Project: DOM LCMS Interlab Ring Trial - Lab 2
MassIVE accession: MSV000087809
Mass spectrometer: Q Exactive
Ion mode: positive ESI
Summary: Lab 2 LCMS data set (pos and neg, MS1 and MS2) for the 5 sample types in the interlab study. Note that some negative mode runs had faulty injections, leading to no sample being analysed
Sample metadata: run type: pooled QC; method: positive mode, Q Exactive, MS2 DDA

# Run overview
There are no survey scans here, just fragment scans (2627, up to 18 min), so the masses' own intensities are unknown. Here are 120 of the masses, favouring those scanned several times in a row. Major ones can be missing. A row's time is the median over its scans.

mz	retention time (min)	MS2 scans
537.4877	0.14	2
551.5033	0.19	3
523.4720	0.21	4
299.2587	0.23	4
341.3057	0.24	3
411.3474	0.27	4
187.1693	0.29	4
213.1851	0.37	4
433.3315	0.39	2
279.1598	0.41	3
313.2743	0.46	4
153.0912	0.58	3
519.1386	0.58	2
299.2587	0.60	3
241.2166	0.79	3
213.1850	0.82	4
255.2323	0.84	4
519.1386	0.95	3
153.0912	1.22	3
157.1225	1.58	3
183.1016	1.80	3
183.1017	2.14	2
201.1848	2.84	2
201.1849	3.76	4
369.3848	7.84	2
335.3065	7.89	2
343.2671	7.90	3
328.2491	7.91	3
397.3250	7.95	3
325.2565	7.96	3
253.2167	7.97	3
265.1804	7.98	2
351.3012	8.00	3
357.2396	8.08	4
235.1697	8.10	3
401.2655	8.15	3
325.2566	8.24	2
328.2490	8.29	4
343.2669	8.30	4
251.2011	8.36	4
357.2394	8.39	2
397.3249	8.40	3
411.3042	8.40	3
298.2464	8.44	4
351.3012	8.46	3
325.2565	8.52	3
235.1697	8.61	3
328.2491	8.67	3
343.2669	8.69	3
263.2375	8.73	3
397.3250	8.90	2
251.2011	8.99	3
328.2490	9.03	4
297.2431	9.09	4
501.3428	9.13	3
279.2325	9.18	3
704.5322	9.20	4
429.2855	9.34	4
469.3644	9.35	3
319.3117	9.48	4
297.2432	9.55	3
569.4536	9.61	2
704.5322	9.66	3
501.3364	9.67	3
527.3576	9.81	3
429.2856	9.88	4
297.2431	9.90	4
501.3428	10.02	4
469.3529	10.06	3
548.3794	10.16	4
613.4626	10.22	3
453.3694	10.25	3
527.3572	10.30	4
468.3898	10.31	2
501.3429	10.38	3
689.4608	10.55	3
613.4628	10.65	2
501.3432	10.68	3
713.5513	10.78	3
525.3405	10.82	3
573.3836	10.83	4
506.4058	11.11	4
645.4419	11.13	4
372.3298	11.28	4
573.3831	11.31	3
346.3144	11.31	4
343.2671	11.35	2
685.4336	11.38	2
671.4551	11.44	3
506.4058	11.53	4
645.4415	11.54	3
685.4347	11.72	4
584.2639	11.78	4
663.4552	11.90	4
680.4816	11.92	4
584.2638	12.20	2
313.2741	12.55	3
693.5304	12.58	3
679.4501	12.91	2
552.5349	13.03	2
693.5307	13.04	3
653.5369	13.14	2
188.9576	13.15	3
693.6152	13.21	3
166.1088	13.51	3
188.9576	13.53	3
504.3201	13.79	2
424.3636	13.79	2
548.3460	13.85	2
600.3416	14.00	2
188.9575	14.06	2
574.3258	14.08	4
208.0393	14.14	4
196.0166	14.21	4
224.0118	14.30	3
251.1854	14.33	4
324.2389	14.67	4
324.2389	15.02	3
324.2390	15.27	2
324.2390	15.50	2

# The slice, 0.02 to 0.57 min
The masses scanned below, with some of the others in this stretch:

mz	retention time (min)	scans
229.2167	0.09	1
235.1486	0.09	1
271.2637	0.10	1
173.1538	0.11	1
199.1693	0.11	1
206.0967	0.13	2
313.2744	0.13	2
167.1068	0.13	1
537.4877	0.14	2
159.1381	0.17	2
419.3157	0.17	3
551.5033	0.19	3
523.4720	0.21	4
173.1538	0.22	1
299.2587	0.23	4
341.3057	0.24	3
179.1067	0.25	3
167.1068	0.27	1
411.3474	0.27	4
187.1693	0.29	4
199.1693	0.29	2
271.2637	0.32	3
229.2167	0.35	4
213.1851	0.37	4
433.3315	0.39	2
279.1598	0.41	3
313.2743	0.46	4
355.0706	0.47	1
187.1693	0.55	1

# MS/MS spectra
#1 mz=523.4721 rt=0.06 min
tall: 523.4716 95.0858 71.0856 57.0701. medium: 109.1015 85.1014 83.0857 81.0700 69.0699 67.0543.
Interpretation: C33H63O4+; most likely C33H64O5 as [M+H-H2O]+. No structure assigned. Class: Glycerolipids.
Peak formulas, by exact mass:
- 57.0701 C4H9+
- 67.0543 C5H7+
- 69.0699 C5H9+
- 71.0856 C5H11+
- 81.0700 C6H9+
- 83.0857 C6H11+
- 85.1014 C6H13+
- 95.0858 C7H11+
- 109.1015 C8H13+
- 523.4716 C33H63O4+ (precursor)

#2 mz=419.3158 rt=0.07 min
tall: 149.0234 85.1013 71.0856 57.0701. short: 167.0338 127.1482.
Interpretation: The ion is C26H43O4+. Class: Benzene and substituted derivatives.
Peak formulas, by exact mass:
- 57.0701 C4H9+
- 71.0856 C5H11+
- 85.1013 C6H13+
- 127.1482 C9H19+
- 149.0234 C8H5O3+
- 167.0338 C8H7O4+

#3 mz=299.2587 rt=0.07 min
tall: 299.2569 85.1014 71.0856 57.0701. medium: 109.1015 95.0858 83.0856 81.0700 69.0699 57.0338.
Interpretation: The ion is C18H35O3+.
Peak formulas, by exact mass:
- 57.0338 C3H5O+
- 57.0701 C4H9+
- 69.0699 C5H9+
- 71.0856 C5H11+
- 81.0700 C6H9+
- 83.0856 C6H11+
- 85.1014 C6H13+
- 95.0858 C7H11+
- 109.1015 C8H13+
- 299.2569 C18H35O3+ (precursor)

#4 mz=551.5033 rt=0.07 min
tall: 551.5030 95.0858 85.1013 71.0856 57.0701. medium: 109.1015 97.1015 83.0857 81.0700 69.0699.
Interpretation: Tentative composition C35H67O4+.
Peak formulas, by exact mass:
- 57.0701 C4H9+
- 69.0699 C5H9+
- 71.0856 C5H11+
- 81.0700 C6H9+
- 83.0857 C6H11+
- 85.1013 C6H13+
- 95.0858 C7H11+
- 97.1015 C7H13+
- 109.1015 C8H13+
- 551.5030 C35H67O4+ (precursor)

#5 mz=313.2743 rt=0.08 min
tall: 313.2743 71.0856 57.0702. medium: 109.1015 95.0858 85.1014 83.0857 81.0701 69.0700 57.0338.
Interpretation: The ion is C19H37O3+. Class: Glycerolipids.
Peak formulas, by exact mass:
- 57.0338 C3H5O+
- 57.0702 C4H9+
- 69.0700 C5H9+
- 71.0856 C5H11+
- 81.0701 C6H9+
- 83.0857 C6H11+
- 85.1014 C6H13+
- 95.0858 C7H11+
- 109.1015 C8H13+
- 313.2743 C19H37O3+ (precursor)

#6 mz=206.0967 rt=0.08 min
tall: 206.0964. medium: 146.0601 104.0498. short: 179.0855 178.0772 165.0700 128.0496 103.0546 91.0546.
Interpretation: C15H12N+; most likely C15H11N as [M+H]+. No structure assigned.
Peak formulas, by exact mass:
- 103.0546 C8H7+
- 104.0498 C7H6N+
- 128.0496 C9H6N+ (loss of C6H6)
- 165.0700 C13H9+ (loss of C2H3N)
- 179.0855 C14H11+ (loss of HCN)
- 206.0964 C15H12N+ (precursor)
Structure candidates for C15H11N [M+H]+, most likely first:
- 2,4-diphenylazete, C1=C(c2ccccc2)N=C1c1ccccc1: 0.07
- 1,3-diphenylprop-2-yn-1-imine, N=C(C#Cc1ccccc1)c1ccccc1: 0.04
- C1=C(c2ccccc2)C(c2ccccc2)=N1 (in silico): 0.03
- not listed: 0.86

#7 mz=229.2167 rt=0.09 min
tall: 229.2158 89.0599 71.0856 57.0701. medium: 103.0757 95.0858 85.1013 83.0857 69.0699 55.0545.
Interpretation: Tentative: Myristic acid (C14H28O2, [M+H]+), CCCCCCCCCCCCCC(=O)O, or a close isomer. Alternative with the same formula: FA 14:0. Compound class: Fatty Acyls.
Peak formulas, by exact mass:
- 55.0545 C4H7+
- 57.0701 C4H9+
- 69.0699 C5H9+
- 71.0856 C5H11+
- 83.0857 C6H11+
- 85.1013 C6H13+
- 95.0858 C7H11+
- 103.0757 C5H11O2+
- 229.2158 C14H29O2+ (precursor)

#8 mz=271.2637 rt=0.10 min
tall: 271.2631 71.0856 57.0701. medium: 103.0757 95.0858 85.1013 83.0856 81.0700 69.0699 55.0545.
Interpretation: C17H35O2+; most likely C17H34O2 as [M+H]+. No structure assigned. Class: Fatty Acyls.
Peak formulas, by exact mass:
- 55.0545 C4H7+
- 57.0701 C4H9+
- 69.0699 C5H9+
- 71.0856 C5H11+
- 81.0700 C6H9+
- 83.0856 C6H11+
- 85.1013 C6H13+
- 95.0858 C7H11+
- 103.0757 C5H11O2+
- 271.2631 C17H35O2+ (precursor)
Structure candidates for C17H34O2 [M+H]+, most likely first:
- Methyl hexadecanoate, CCCCCCCCCCCCCCCC(=O)OC: 0.38
- not listed: 0.62

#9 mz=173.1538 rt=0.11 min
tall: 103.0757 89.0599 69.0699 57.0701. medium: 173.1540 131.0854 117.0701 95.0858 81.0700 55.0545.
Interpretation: The ion is C10H21O2+. Class: Fatty Acyls.
Peak formulas, by exact mass:
- 55.0545 C4H7+
- 57.0701 C4H9+
- 69.0699 C5H9+
- 81.0700 C6H9+
- 95.0858 C7H11+
- 103.0757 C5H11O2+ (loss of C5H10)
- 173.1540 C10H21O2+ (precursor)

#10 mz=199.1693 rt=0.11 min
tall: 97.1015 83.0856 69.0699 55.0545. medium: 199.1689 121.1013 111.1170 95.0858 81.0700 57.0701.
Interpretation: C12H23O2+; most likely C12H22O2 as [M+H]+. No structure assigned.
Peak formulas, by exact mass:
- 55.0545 C4H7+
- 57.0701 C4H9+
- 69.0699 C5H9+
- 81.0700 C6H9+
- 83.0856 C6H11+
- 95.0858 C7H11+
- 97.1015 C7H13+
- 111.1170 C8H15+ (loss of C4H8O2)
- 199.1689 C12H23O2+ (precursor)
Structure candidates for C12H22O2 [M+H]+, most likely first:
- 5-Dodecanolide, CCCCCCCC1CCCC(=O)O1: 0.06
- oct-7-enyl 2-methylpropanoate, C=CCCCCCCOC(=O)C(C)C: 0.04
- not listed: 0.90

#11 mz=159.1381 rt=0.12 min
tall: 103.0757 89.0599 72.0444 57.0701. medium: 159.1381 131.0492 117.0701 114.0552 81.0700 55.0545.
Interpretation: C9H19O2+; most likely C9H18O2 as [M+H]+. No structure assigned.
Peak formulas, by exact mass:
- 55.0545 C4H7+
- 57.0701 C4H9+
- 81.0700 C6H9+
- 103.0757 C5H11O2+ (loss of C4H8)
- 159.1381 C9H19O2+ (precursor)
Structure candidates for C9H18O2 [M+H]+, most likely first:
- Perlargonic acid, CCCCCCCCC(=O)O: 0.11
- 7-methyloctanoic acid, CC(C)CCCCCC(=O)O: 0.09
- 4-Methyl-octanoic Acid, CCCCC(C)CCC(=O)O: 0.04
- not listed: 0.76

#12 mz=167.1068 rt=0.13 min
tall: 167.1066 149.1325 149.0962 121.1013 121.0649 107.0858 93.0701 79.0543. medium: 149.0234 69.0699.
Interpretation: The ion is C10H15O2+.
Peak formulas, by exact mass:
- 69.0699 C5H9+ (loss of C5H6O2)
- 79.0543 C6H7+ (loss of C4H8O2)
- 93.0701 C7H9+ (loss of C3H6O2)
- 107.0858 C8H11+ (loss of C2H4O2)
- 121.0649 C8H9O+ (loss of C2H6O)
- 149.0962 C10H13O+ (loss of H2O)
- 167.1066 C10H15O2+ (precursor)

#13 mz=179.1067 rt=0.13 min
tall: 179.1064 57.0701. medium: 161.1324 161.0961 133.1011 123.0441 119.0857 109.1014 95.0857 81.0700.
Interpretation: The ion is C11H15O2+. Possibly formed in the source.
Peak formulas, by exact mass:
- 57.0701 C4H9+
- 81.0700 C6H9+ (loss of C5H6O2)
- 95.0857 C7H11+ (loss of C4H4O2)
- 109.1014 C8H13+ (loss of C3H2O2)
- 119.0857 C9H11+ (loss of C2H4O2)
- 123.0441 C7H7O2+ (loss of C4H8)
- 133.1011 C10H13+ (loss of CH2O2)
- 161.0961 C11H13O+ (loss of H2O)
- 179.1064 C11H15O2+ (precursor)

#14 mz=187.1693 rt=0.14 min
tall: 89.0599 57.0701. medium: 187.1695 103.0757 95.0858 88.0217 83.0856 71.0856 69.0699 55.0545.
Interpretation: C11H23O2+; most likely C11H22O2 as [M+H]+. No structure assigned.
Peak formulas, by exact mass:
- 55.0545 C4H7+
- 57.0701 C4H9+
- 69.0699 C5H9+
- 71.0856 C5H11+
- 83.0856 C6H11+
- 95.0858 C7H11+
- 103.0757 C5H11O2+ (loss of C6H12)
- 187.1695 C11H23O2+ (precursor)
Structure candidates for C11H22O2 [M+H]+, most likely first:
- Methyl decanoate, CCCCCCCCCC(=O)OC: 0.16
- Undecanoic acid, CCCCCCCCCCC(=O)O: 0.10
- not listed: 0.74

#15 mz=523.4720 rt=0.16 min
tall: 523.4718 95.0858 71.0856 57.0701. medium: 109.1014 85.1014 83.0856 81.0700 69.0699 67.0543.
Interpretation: C33H63O4+; most likely C33H64O5 as [M+H-H2O]+. No structure assigned. Class: Glycerolipids.
Peak formulas, by exact mass:
- 57.0701 C4H9+
- 67.0543 C5H7+
- 69.0699 C5H9+
- 71.0856 C5H11+
- 81.0700 C6H9+
- 83.0856 C6H11+
- 85.1014 C6H13+
- 95.0858 C7H11+
- 109.1014 C8H13+
- 523.4718 C33H63O4+ (precursor)

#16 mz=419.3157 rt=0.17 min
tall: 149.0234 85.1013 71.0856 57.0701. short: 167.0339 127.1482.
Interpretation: The ion is C26H43O4+. Class: Benzene and substituted derivatives.
Peak formulas, by exact mass:
- 57.0701 C4H9+
- 71.0856 C5H11+
- 85.1013 C6H13+
- 127.1482 C9H19+
- 149.0234 C8H5O3+
- 167.0339 C8H7O4+

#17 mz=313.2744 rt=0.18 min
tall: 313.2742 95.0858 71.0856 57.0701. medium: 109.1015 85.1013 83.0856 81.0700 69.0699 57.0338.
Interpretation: The ion is C19H37O3+. Class: Glycerolipids.
Peak formulas, by exact mass:
- 57.0338 C3H5O+
- 57.0701 C4H9+
- 69.0699 C5H9+
- 71.0856 C5H11+
- 81.0700 C6H9+
- 83.0856 C6H11+
- 85.1013 C6H13+
- 95.0858 C7H11+
- 109.1015 C8H13+
- 313.2742 C19H37O3+ (precursor)

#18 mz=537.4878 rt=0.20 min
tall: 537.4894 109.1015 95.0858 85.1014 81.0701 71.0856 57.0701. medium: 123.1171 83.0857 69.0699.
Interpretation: Tentative composition C34H65O4+.
Peak formulas, by exact mass:
- 57.0701 C4H9+
- 69.0699 C5H9+
- 71.0856 C5H11+
- 81.0701 C6H9+
- 83.0857 C6H11+
- 85.1014 C6H13+
- 95.0858 C7H11+
- 109.1015 C8H13+
- 537.4894 C34H65O4+ (precursor)

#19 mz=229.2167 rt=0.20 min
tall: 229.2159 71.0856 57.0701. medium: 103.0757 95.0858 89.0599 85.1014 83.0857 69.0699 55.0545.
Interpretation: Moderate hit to Myristic acid, CCCCCCCCCCCCCC(=O)O; C14H28O2 as [M+H]+. The formula is firmer than the structure. The isomer FA 14:0 fits about as well.
Peak formulas, by exact mass:
- 55.0545 C4H7+
- 57.0701 C4H9+
- 69.0699 C5H9+
- 71.0856 C5H11+
- 83.0857 C6H11+
- 85.1014 C6H13+
- 95.0858 C7H11+
- 103.0757 C5H11O2+
- 229.2159 C14H29O2+ (precursor)

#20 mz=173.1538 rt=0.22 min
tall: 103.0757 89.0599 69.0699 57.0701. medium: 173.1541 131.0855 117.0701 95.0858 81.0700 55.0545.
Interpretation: The ion is C10H21O2+. Class: Fatty Acyls.
Peak formulas, by exact mass:
- 55.0545 C4H7+
- 57.0701 C4H9+
- 69.0699 C5H9+
- 81.0700 C6H9+
- 95.0858 C7H11+
- 103.0757 C5H11O2+ (loss of C5H10)
- 173.1541 C10H21O2+ (precursor)

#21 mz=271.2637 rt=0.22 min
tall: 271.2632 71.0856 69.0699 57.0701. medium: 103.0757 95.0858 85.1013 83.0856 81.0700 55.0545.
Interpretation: C17H35O2+; most likely C17H34O2 as [M+H]+. No structure assigned.
Peak formulas, by exact mass:
- 55.0545 C4H7+
- 57.0701 C4H9+
- 69.0699 C5H9+
- 71.0856 C5H11+
- 81.0700 C6H9+
- 83.0856 C6H11+
- 85.1013 C6H13+
- 95.0858 C7H11+
- 103.0757 C5H11O2+
- 271.2632 C17H35O2+ (precursor)
Structure candidates for C17H34O2 [M+H]+, most likely first:
- Methyl hexadecanoate, CCCCCCCCCCCCCCCC(=O)OC: 0.38
- not listed: 0.62

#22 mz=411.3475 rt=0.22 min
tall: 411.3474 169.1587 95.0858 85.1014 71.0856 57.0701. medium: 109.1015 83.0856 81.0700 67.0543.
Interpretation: The ion is C25H47O4+. Class: Glycerolipids.
Peak formulas, by exact mass:
- 57.0701 C4H9+
- 67.0543 C5H7+
- 71.0856 C5H11+
- 81.0700 C6H9+
- 83.0856 C6H11+
- 85.1014 C6H13+
- 95.0858 C7H11+
- 109.1015 C8H13+
- 169.1587 C11H21O+
- 411.3474 C25H47O4+ (precursor)

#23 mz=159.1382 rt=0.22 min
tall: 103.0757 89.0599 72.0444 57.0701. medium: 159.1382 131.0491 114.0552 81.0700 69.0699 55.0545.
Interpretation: C9H19O2+; most likely C9H18O2 as [M+H]+. No structure assigned.
Peak formulas, by exact mass:
- 55.0545 C4H7+
- 57.0701 C4H9+
- 69.0699 C5H9+ (loss of C4H10O2)
- 81.0700 C6H9+
- 103.0757 C5H11O2+ (loss of C4H8)
- 159.1382 C9H19O2+ (precursor)
Structure candidates for C9H18O2 [M+H]+, most likely first:
- Perlargonic acid, CCCCCCCCC(=O)O: 0.11
- 7-methyloctanoic acid, CC(C)CCCCCC(=O)O: 0.09
- 4-Methyl-octanoic Acid, CCCCC(C)CCC(=O)O: 0.04
- not listed: 0.76

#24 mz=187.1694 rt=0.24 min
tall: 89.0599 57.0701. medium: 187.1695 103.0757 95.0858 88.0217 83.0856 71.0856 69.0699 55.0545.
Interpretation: C11H23O2+; most likely C11H22O2 as [M+H]+. No structure assigned.
Peak formulas, by exact mass:
- 55.0545 C4H7+
- 57.0701 C4H9+
- 69.0699 C5H9+
- 71.0856 C5H11+
- 83.0856 C6H11+
- 95.0858 C7H11+
- 103.0757 C5H11O2+ (loss of C6H12)
- 187.1695 C11H23O2+ (precursor)
Structure candidates for C11H22O2 [M+H]+, most likely first:
- Methyl decanoate, CCCCCCCCCC(=O)OC: 0.16
- Undecanoic acid, CCCCCCCCCCC(=O)O: 0.10
- not listed: 0.74

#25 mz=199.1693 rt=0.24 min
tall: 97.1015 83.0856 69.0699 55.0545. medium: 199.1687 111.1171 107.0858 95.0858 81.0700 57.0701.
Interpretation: C12H23O2+; most likely C12H22O2 as [M+H]+. No structure assigned.
Peak formulas, by exact mass:
- 55.0545 C4H7+
- 57.0701 C4H9+
- 69.0699 C5H9+
- 81.0700 C6H9+
- 83.0856 C6H11+
- 95.0858 C7H11+
- 97.1015 C7H13+
- 107.0858 C8H11+
- 111.1171 C8H15+ (loss of C4H8O2)
- 199.1687 C12H23O2+ (precursor)

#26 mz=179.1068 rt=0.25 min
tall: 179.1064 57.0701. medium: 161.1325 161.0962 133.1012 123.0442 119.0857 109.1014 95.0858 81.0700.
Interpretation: The ion is C11H15O2+. Possibly formed in the source.
Peak formulas, by exact mass:
- 57.0701 C4H9+
- 81.0700 C6H9+ (loss of C5H6O2)
- 95.0858 C7H11+ (loss of C4H4O2)
- 109.1014 C8H13+ (loss of C3H2O2)
- 119.0857 C9H11+ (loss of C2H4O2)
- 123.0442 C7H7O2+ (loss of C4H8)
- 133.1012 C10H13+ (loss of CH2O2)
- 161.0962 C11H13O+ (loss of H2O)
- 179.1064 C11H15O2+ (precursor)

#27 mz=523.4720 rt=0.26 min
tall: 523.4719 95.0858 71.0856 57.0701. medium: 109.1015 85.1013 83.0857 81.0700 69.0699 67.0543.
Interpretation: C33H63O4+; most likely C33H64O5 as [M+H-H2O]+. No structure assigned. Class: Glycerolipids.
Peak formulas, by exact mass:
- 57.0701 C4H9+
- 67.0543 C5H7+
- 69.0699 C5H9+
- 71.0856 C5H11+
- 81.0700 C6H9+
- 83.0857 C6H11+
- 85.1013 C6H13+
- 95.0858 C7H11+
- 109.1015 C8H13+
- 523.4719 C33H63O4+ (precursor)

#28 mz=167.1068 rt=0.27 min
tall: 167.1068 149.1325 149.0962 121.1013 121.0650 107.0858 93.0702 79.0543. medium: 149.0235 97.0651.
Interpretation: The ion is C10H15O2+.
Peak formulas, by exact mass:
- 79.0543 C6H7+ (loss of C4H8O2)
- 93.0702 C7H9+ (loss of C3H6O2)
- 97.0651 C6H9O+ (loss of C4H6O)
- 107.0858 C8H11+ (loss of C2H4O2)
- 121.0650 C8H9O+ (loss of C2H6O)
- 149.0962 C10H13O+ (loss of H2O)
- 167.1068 C10H15O2+ (precursor)

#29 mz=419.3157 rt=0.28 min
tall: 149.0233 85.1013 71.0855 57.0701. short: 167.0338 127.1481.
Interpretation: The ion is C26H43O4+. Class: Benzene and substituted derivatives.
Peak formulas, by exact mass:
- 57.0701 C4H9+
- 71.0855 C5H11+
- 85.1013 C6H13+
- 127.1481 C9H19+
- 149.0233 C8H5O3+
- 167.0338 C8H7O4+

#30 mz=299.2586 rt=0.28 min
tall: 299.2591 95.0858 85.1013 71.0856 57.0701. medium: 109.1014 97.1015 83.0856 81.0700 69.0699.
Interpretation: The ion is C18H35O3+. Class: Glycerolipids.
Peak formulas, by exact mass:
- 57.0701 C4H9+
- 69.0699 C5H9+
- 71.0856 C5H11+
- 81.0700 C6H9+
- 83.0856 C6H11+
- 85.1013 C6H13+
- 95.0858 C7H11+
- 97.1015 C7H13+
- 109.1014 C8H13+
- 299.2591 C18H35O3+ (precursor)

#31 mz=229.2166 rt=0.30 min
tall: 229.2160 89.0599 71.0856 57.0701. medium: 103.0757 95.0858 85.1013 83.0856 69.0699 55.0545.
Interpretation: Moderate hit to Myristic acid, CCCCCCCCCCCCCC(=O)O; C14H28O2 as [M+H]+. The formula is firmer than the structure. Shorthand FA 14:0. The isomer FA 14:0 fits about as well.
Peak formulas, by exact mass:
- 55.0545 C4H7+
- 57.0701 C4H9+
- 69.0699 C5H9+
- 71.0856 C5H11+
- 83.0856 C6H11+
- 85.1013 C6H13+
- 95.0858 C7H11+
- 103.0757 C5H11O2+
- 229.2160 C14H29O2+ (precursor)

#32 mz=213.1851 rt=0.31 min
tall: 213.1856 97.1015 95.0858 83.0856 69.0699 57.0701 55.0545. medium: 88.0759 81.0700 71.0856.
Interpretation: The ion is C13H25O2+.
Peak formulas, by exact mass:
- 55.0545 C4H7+
- 57.0701 C4H9+
- 69.0699 C5H9+
- 71.0856 C5H11+
- 81.0700 C6H9+
- 83.0856 C6H11+
- 95.0858 C7H11+
- 97.1015 C7H13+
- 213.1856 C13H25O2+ (precursor)
Structure candidates, most likely first:
- 13-Hydroxytridecanoic acid, O=C(O)CCCCCCCCCCCCO as [M+H-H2O]+: 0.04
- delta-Tridecalactone, CCCCCCCCC1CCCC(=O)O1 as [M+H]+: 0.04
- 8-hydroxytridecanoic acid, CCCCCC(O)CCCCCCC(=O)O as [M+H-H2O]+: 0.03
- not listed: 0.89

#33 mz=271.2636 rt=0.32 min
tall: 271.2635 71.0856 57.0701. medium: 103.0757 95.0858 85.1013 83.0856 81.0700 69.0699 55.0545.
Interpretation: C17H35O2+; most likely C17H34O2 as [M+H]+. No structure assigned.
Peak formulas, by exact mass:
- 55.0545 C4H7+
- 57.0701 C4H9+
- 69.0699 C5H9+
- 71.0856 C5H11+
- 81.0700 C6H9+
- 83.0856 C6H11+
- 85.1013 C6H13+
- 95.0858 C7H11+
- 103.0757 C5H11O2+
- 271.2635 C17H35O2+ (precursor)
Structure candidates for C17H34O2 [M+H]+, most likely first:
- Methyl hexadecanoate, CCCCCCCCCCCCCCCC(=O)OC: 0.38
- not listed: 0.62

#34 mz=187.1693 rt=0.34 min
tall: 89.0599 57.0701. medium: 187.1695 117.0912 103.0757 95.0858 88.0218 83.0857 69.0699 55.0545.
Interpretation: C11H23O2+; most likely C11H22O2 as [M+H]+. No structure assigned.
Peak formulas, by exact mass:
- 55.0545 C4H7+
- 57.0701 C4H9+
- 69.0699 C5H9+
- 83.0857 C6H11+
- 95.0858 C7H11+
- 103.0757 C5H11O2+ (loss of C6H12)
- 117.0912 C6H13O2+ (loss of C5H10)
- 187.1695 C11H23O2+ (precursor)
Structure candidates for C11H22O2 [M+H]+, most likely first:
- Methyl decanoate, CCCCCCCCCC(=O)OC: 0.16
- Undecanoic acid, CCCCCCCCCCC(=O)O: 0.10
- not listed: 0.74

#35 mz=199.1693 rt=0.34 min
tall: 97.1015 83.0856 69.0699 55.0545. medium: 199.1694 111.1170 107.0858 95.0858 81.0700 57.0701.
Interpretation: C12H23O2+; most likely C12H22O2 as [M+H]+. No structure assigned.
Peak formulas, by exact mass:
- 55.0545 C4H7+
- 57.0701 C4H9+
- 69.0699 C5H9+
- 81.0700 C6H9+
- 83.0856 C6H11+
- 95.0858 C7H11+
- 97.1015 C7H13+
- 107.0858 C8H11+
- 111.1170 C8H15+ (loss of C4H8O2)
- 199.1694 C12H23O2+ (precursor)
Structure candidates for C12H22O2 [M+H]+, most likely first:
- 5-Dodecanolide, CCCCCCCC1CCCC(=O)O1: 0.06
- oct-7-enyl 2-methylpropanoate, C=CCCCCCCOC(=O)C(C)C: 0.04
- not listed: 0.90

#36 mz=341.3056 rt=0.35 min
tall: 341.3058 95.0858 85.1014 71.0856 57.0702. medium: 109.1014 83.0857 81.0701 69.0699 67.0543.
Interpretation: Probably MG 18:0, C21H42O4, as [M+H-H2O]+.
Peak formulas, by exact mass:
- 57.0702 C4H9+
- 67.0543 C5H7+
- 69.0699 C5H9+
- 71.0856 C5H11+
- 81.0701 C6H9+
- 83.0857 C6H11+
- 85.1014 C6H13+
- 95.0858 C7H11+
- 109.1014 C8H13+
- 341.3058 C21H41O3+ (precursor)

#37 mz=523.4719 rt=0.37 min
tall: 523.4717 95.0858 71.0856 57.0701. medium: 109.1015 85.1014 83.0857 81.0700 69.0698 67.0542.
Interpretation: C33H63O4+; most likely C33H64O5 as [M+H-H2O]+. No structure assigned. Class: Glycerolipids.
Peak formulas, by exact mass:
- 57.0701 C4H9+
- 67.0542 C5H7+
- 69.0698 C5H9+
- 71.0856 C5H11+
- 81.0700 C6H9+
- 83.0857 C6H11+
- 85.1014 C6H13+
- 95.0858 C7H11+
- 109.1015 C8H13+
- 523.4717 C33H63O4+ (precursor)

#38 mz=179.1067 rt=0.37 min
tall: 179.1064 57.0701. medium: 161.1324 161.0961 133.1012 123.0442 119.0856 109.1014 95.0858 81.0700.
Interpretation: The ion is C11H15O2+. Possibly formed in the source.
Peak formulas, by exact mass:
- 57.0701 C4H9+
- 81.0700 C6H9+ (loss of C5H6O2)
- 95.0858 C7H11+ (loss of C4H4O2)
- 109.1014 C8H13+ (loss of C3H2O2)
- 119.0856 C9H11+ (loss of C2H4O2)
- 123.0442 C7H7O2+ (loss of C4H8)
- 133.1012 C10H13+ (loss of CH2O2)
- 161.0961 C11H13O+ (loss of H2O)
- 179.1064 C11H15O2+ (precursor)

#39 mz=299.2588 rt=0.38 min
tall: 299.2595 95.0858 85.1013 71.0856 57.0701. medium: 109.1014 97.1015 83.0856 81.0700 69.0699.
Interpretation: The ion is C18H35O3+. Class: Glycerolipids.
Peak formulas, by exact mass:
- 57.0701 C4H9+
- 69.0699 C5H9+
- 71.0856 C5H11+
- 81.0700 C6H9+
- 83.0856 C6H11+
- 85.1013 C6H13+
- 95.0858 C7H11+
- 97.1015 C7H13+
- 109.1014 C8H13+
- 299.2595 C18H35O3+ (precursor)

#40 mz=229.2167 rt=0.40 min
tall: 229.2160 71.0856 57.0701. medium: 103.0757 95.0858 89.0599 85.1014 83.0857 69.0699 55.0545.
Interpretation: Formula C14H28O2, ion [M+H]+. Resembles Myristic acid (C(=O)(O)CCCCCCCCCCCCC) but not peak for peak; possibly an isomer. Alternative with the same formula: FA 14:0.
Peak formulas, by exact mass:
- 55.0545 C4H7+
- 57.0701 C4H9+
- 69.0699 C5H9+
- 71.0856 C5H11+
- 83.0857 C6H11+
- 85.1014 C6H13+
- 95.0858 C7H11+
- 103.0757 C5H11O2+
- 229.2160 C14H29O2+ (precursor)

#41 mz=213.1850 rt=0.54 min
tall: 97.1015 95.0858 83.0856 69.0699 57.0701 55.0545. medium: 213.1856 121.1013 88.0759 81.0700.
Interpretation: The ion is C13H25O2+.
Peak formulas, by exact mass:
- 55.0545 C4H7+
- 57.0701 C4H9+
- 69.0699 C5H9+
- 81.0700 C6H9+
- 83.0856 C6H11+
- 95.0858 C7H11+
- 97.1015 C7H13+
- 213.1856 C13H25O2+ (precursor)

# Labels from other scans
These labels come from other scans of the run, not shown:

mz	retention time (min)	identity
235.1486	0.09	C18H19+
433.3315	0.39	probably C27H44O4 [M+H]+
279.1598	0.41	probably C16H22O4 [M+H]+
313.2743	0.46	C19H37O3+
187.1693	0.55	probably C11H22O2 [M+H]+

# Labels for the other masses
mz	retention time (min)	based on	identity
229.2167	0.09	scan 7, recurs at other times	tentatively Myristic acid or an isomer, C14H28O2 [M+H]+ (perhaps background, or a peak's tail)
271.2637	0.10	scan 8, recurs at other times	probably C17H34O2 [M+H]+ (perhaps background, or a peak's tail)
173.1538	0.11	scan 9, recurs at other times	C10H21O2+ (perhaps background, or a peak's tail)
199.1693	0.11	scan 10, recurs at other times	probably C12H22O2 [M+H]+ (perhaps background, or a peak's tail)
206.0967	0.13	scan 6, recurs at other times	probably C15H11N [M+H]+ (perhaps background, or a peak's tail)
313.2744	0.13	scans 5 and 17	C19H37O3+
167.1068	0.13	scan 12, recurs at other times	C10H15O2+ (perhaps background, or a peak's tail)
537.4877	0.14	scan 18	tentatively C34H65O4+
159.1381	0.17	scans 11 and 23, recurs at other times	probably C9H18O2 [M+H]+ (perhaps background, or a peak's tail)
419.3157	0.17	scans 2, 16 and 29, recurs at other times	C26H43O4+ (perhaps background, or a peak's tail)
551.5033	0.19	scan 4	tentatively C35H67O4+
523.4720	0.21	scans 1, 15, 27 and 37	probably C33H64O5 [M+H-H2O]+
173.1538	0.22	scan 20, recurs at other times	C10H21O2+ (perhaps background, or a peak's tail)
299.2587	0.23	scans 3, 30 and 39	C18H35O3+
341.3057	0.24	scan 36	likely MG 18:0, C21H42O4 [M+H-H2O]+
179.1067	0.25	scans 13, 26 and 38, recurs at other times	C11H15O2+ (perhaps background, or a peak's tail)
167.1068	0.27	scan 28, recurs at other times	C10H15O2+ (perhaps background, or a peak's tail)
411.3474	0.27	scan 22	C25H47O4+
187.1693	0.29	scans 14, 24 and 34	probably C11H22O2 [M+H]+
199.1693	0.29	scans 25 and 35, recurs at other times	probably C12H22O2 [M+H]+ (perhaps background, or a peak's tail)
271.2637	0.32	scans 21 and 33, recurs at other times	probably C17H34O2 [M+H]+ (perhaps background, or a peak's tail)
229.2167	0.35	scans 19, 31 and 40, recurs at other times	tentatively Myristic acid or an isomer, C14H28O2 [M+H]+ (perhaps background, or a peak's tail)
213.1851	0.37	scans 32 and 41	C13H25O2+
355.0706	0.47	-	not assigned